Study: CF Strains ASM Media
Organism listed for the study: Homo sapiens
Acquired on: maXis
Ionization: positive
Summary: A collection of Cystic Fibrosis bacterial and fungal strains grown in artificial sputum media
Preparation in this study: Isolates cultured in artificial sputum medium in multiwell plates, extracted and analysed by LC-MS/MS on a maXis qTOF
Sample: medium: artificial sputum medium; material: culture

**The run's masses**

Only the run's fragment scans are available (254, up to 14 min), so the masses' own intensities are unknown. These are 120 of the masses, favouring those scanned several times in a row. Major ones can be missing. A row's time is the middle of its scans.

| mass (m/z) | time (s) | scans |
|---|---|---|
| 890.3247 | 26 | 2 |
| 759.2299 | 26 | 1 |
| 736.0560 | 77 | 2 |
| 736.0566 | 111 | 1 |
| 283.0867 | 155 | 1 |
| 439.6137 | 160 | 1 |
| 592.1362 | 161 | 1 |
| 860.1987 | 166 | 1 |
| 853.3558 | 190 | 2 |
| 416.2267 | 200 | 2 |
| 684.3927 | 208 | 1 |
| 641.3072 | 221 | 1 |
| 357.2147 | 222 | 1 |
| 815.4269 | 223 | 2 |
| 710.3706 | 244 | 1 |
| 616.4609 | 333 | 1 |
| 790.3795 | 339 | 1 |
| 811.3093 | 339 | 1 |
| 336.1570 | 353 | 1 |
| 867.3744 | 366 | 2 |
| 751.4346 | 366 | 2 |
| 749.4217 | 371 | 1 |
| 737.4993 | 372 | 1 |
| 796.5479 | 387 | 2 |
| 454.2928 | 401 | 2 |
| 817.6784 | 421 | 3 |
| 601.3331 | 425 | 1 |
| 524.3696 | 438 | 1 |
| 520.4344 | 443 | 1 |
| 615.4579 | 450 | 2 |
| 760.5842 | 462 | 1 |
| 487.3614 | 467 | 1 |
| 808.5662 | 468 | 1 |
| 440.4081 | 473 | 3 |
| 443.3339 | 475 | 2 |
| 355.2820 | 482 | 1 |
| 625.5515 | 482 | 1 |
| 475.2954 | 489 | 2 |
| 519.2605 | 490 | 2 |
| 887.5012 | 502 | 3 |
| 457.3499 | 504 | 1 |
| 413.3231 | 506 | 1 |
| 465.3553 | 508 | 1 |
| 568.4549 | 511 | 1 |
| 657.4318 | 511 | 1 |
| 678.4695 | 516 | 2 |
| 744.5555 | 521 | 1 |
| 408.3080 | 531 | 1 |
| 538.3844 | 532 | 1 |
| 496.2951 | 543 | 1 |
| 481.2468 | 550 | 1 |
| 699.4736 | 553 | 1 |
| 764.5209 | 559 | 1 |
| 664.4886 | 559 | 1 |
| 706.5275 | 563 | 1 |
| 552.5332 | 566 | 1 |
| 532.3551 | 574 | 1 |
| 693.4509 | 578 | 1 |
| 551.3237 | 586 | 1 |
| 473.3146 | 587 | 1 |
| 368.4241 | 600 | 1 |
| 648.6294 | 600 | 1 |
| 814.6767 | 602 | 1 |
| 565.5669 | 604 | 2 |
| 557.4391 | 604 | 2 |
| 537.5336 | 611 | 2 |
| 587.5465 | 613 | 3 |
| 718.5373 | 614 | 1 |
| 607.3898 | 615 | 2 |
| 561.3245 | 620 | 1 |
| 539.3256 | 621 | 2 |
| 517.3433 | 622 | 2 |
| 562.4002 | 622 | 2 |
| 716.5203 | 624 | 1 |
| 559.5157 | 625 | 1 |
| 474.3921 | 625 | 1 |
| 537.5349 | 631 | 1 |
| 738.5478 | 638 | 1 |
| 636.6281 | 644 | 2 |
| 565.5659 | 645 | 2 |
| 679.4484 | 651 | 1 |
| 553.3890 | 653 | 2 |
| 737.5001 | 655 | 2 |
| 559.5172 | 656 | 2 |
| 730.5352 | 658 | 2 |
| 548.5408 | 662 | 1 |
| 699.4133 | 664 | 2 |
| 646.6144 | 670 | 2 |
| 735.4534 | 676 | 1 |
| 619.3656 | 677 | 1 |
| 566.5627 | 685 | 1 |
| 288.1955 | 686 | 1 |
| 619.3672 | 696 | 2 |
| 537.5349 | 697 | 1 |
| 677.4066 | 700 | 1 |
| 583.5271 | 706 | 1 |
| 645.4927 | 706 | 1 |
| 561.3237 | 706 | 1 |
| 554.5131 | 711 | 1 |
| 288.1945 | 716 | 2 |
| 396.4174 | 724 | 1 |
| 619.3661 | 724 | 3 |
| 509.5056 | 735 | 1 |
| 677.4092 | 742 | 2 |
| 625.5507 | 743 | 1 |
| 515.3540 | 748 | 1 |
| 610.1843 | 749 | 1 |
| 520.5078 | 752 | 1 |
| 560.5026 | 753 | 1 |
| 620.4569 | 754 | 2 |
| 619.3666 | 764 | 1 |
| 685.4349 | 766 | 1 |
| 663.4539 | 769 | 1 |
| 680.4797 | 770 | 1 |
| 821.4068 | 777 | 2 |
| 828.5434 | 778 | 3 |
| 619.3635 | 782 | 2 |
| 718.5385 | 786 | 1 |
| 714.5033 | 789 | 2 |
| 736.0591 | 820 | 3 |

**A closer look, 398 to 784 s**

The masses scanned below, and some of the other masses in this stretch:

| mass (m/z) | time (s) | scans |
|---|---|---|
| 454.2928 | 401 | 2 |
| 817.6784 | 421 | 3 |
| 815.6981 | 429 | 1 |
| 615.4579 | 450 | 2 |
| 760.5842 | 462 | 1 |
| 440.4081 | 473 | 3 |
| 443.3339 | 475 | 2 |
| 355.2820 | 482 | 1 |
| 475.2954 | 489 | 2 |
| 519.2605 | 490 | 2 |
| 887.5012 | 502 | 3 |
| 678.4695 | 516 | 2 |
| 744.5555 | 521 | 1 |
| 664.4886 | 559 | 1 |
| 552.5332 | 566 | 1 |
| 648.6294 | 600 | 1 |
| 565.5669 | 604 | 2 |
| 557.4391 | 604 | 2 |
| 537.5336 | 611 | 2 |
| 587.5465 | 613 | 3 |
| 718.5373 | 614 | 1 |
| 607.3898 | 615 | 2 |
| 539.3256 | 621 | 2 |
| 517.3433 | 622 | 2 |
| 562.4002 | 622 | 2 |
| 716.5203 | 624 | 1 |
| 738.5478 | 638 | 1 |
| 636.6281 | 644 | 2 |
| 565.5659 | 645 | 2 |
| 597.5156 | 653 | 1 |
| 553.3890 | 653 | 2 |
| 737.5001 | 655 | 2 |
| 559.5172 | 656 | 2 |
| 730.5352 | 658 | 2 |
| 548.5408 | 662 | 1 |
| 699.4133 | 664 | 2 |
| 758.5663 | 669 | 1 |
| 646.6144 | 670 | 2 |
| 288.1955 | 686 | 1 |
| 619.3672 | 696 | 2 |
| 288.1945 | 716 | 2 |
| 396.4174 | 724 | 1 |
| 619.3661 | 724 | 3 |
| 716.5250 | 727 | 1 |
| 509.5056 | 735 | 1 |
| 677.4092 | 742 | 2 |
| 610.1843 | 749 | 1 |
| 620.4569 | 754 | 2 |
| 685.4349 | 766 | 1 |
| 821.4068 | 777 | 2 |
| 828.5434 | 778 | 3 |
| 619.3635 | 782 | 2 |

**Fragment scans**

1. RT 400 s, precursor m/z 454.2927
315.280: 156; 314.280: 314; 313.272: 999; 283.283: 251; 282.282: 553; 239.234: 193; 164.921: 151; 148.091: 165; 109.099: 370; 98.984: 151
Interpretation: Level 3: LPE 16:0 | C21H44NO7P | [M+H]+.

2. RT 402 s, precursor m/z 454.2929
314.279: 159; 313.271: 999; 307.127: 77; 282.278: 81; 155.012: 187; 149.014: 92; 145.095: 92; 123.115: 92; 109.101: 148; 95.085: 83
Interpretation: lysophosphatidylethanolamine; LPE 16:0; C21H44NO7P; [M+H]+.

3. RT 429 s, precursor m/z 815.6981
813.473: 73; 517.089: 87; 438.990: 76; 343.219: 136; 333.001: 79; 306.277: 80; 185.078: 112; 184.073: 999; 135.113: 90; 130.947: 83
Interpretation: Level 3: SM 42:1;O2 | C47H95N2O6P | [M+H]+.

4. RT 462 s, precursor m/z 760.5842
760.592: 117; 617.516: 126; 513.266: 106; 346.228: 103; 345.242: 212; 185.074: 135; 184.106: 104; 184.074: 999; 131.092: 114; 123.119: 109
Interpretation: [M+H]+ of PC 34:1, C42H82NO8P (rule-based lipid annotation). Sum composition; the individual chains are not resolved.

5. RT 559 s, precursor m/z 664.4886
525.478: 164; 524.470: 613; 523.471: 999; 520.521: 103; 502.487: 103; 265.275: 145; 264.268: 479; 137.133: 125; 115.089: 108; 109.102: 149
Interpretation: PE 30:0, C35H70NO8P, [M+H]+; phosphatidylethanolamine by its class-specific fragments.

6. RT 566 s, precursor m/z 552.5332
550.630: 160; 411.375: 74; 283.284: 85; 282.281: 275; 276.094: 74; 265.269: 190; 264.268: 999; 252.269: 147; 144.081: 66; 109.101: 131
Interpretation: Fragments are those of a ceramide. Mass fits Cer 18:1;O2/17:0, C35H69NO3, as [M+H]+. Double-bond positions are not determined.

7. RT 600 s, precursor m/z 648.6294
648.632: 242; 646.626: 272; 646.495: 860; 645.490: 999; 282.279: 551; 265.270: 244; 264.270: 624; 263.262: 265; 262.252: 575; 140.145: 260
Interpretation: ceramide; Cer 42:2;O2; C42H81NO3; [M+H]+.

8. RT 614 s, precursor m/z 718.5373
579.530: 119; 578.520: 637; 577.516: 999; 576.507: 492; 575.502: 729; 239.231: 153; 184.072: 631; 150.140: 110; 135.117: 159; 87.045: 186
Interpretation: Ion formula C39H77NO8P+; adduct and structure open. Class: Glycerophospholipids.

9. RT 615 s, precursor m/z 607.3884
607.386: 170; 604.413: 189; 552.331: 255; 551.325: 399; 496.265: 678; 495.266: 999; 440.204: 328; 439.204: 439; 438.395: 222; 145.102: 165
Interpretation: Precursor loses C4H8 to 551.325. Small ions: 145.102 C11H13+. No formula scored well. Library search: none.

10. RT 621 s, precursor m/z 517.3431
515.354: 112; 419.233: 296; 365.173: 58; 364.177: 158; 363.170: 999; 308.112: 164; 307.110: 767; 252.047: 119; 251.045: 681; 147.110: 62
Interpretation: C31H50O4P+; most likely C31H49O4P as [M+H]+. No structure assigned. Class: Organic phosphoric acids and derivatives.
Possible structures for C31H49O4P [M+H]+ (probability):
  CC(C)OP(=O)(Oc1ccc(C(C)(C)C)cc1C(C)(C)C)Oc1ccc(C(C)(C)C)cc1C(C)(C)C (in silico) 14%
  CCCOP(=O)(Oc1ccc(C(C)(C)C)cc1C(C)(C)C)Oc1ccc(C(C)(C)C)cc1C(C)(C)C (in silico) 6%
  not listed 80%

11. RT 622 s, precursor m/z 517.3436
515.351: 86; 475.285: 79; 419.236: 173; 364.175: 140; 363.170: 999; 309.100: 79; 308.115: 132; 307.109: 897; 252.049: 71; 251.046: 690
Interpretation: C31H50O4P+; most likely C31H49O4P as [M+H]+. No structure assigned. Class: Organic phosphoric acids and derivatives.
Possible structures for C31H49O4P [M+H]+ (probability):
  CC(C)OP(=O)(Oc1ccc(C(C)(C)C)cc1C(C)(C)C)Oc1ccc(C(C)(C)C)cc1C(C)(C)C (in silico) 14%
  CCCOP(=O)(Oc1ccc(C(C)(C)C)cc1C(C)(C)C)Oc1ccc(C(C)(C)C)cc1C(C)(C)C (in silico) 6%
  not listed 80%

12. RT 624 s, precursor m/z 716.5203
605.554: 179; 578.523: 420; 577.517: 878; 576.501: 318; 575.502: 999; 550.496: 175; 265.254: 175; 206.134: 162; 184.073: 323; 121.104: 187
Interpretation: Ion formula C39H75NO8P+; adduct and structure open.

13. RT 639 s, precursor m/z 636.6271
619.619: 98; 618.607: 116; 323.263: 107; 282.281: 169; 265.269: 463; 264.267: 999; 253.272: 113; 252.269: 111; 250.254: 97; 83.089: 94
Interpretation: Lipid: Cer 18:1;O2/23:0 (C41H81NO3, [M+H]+).

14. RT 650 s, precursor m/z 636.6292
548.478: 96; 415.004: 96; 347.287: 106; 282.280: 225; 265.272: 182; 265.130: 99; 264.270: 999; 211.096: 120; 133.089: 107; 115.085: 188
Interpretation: ceramide; Cer 18:1;O2/23:0; C41H81NO3; [M+H]+.

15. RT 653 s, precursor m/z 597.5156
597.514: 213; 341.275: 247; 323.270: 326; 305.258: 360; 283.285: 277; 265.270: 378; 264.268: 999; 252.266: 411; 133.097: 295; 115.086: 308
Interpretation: Small ions: 115.086 C5H11N2O+. No formula scored well. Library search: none.

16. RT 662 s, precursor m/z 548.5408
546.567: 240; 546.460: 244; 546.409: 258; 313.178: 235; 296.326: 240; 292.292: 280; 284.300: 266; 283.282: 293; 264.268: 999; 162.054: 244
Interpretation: Fragments are those of a ceramide. Mass fits Cer 18:1;O2/18:0, C36H71NO3, as [M+H-H2O]+.

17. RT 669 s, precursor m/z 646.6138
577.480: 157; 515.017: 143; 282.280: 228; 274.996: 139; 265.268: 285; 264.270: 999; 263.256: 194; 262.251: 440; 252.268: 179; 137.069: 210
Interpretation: Cer 42:3;O2, C42H79NO3, [M+H]+; ceramide by its class-specific fragments.

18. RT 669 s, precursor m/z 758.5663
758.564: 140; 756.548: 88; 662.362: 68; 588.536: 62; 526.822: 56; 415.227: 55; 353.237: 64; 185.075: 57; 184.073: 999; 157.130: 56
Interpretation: [M+H]+ of PC 34:2, C42H80NO8P (rule-based lipid annotation).

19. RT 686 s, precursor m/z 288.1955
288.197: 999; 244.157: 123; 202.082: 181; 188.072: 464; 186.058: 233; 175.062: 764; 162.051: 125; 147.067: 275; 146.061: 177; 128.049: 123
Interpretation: Ion formula C18H26NO2+; adduct and structure open. Class: Quinolines and derivatives.

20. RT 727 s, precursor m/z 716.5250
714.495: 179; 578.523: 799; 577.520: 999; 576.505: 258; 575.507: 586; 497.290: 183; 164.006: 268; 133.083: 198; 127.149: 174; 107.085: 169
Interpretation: [M+H]+ of PE 34:2, C39H74NO8P (rule-based lipid annotation).

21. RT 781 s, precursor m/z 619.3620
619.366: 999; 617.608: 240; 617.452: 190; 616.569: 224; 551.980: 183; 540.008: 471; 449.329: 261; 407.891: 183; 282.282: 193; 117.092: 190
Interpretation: Small ions: 117.092 C6H13O2+. No formula scored well. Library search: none.

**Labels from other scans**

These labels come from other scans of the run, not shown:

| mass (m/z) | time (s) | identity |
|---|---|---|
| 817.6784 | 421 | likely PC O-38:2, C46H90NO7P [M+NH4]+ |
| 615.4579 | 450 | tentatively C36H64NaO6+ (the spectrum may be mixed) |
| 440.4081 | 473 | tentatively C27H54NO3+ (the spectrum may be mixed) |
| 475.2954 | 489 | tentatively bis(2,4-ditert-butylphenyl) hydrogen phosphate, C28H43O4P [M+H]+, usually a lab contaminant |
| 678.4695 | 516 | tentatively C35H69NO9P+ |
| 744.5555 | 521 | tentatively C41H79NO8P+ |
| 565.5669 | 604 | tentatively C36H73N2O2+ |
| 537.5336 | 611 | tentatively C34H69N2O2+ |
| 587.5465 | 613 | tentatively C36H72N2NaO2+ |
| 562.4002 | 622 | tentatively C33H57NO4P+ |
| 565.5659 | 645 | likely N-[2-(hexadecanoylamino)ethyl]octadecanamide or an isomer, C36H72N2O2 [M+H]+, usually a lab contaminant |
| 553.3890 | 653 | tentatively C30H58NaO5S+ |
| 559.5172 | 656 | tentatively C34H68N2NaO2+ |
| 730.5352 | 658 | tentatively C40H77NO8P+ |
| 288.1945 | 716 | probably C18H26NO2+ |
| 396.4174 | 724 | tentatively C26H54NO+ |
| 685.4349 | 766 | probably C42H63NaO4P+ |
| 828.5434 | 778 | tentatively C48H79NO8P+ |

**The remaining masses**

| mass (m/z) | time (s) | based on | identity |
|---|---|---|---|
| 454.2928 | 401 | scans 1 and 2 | LPE 16:0, C21H44NO7P [M+H]+ |
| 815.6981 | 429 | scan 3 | SM 42:1;O2, C47H95N2O6P [M+H]+ |
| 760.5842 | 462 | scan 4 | PC 34:1, C42H82NO8P [M+H]+ |
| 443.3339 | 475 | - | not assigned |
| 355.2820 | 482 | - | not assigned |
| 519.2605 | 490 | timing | probably [M+2Na-H]+ of the molecule that gives 475.2954 (C28H43O4P), usually a lab contaminant |
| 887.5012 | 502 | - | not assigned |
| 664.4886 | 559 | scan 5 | PE 30:0, C35H70NO8P [M+H]+ |
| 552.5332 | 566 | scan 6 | Cer 18:1;O2/17:0, C35H69NO3 [M+H]+ |
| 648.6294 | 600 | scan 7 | Cer 42:2;O2, C42H81NO3 [M+H]+ |
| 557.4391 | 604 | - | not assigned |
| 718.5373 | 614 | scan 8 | C39H77NO8P+ |
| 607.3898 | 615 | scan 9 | not assigned |
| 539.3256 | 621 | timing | probably [M+Na]+ of the molecule that gives 517.3433 (C31H49O4P) |
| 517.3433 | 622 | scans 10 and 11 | probably C31H49O4P [M+H]+ |
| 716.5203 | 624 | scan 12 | C39H75NO8P+ |
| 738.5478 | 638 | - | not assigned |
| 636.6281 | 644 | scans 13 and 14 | Cer 18:1;O2/23:0, C41H81NO3 [M+H]+ |
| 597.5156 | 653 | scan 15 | not assigned |
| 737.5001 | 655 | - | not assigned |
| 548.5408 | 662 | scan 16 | Cer 18:1;O2/18:0, C36H71NO3 [M+H-H2O]+ |
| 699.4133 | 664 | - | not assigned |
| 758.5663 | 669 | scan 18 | PC 34:2, C42H80NO8P [M+H]+ |
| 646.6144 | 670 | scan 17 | Cer 42:3;O2, C42H79NO3 [M+H]+ |
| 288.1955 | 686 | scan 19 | C18H26NO2+ |
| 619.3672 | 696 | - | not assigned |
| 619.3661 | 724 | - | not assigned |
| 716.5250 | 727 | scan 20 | PE 34:2, C39H74NO8P [M+H]+ |
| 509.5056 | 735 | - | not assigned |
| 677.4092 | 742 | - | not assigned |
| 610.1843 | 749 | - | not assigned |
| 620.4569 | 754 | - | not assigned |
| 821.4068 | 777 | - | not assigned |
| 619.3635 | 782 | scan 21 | not assigned |

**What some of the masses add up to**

- At 489 s, 2 masses probably come from one molecule, tentatively bis(2,4-ditert-butylphenyl) hydrogen phosphate (C28H43O4P), usually a lab contaminant: 475.2954 [M+H]+ and 519.2605 [M+2Na-H]+.
- At 622 s, 2 masses probably come from one molecule, C31H49O4P: 517.3433 [M+H]+ and 539.3256 [M+Na]+.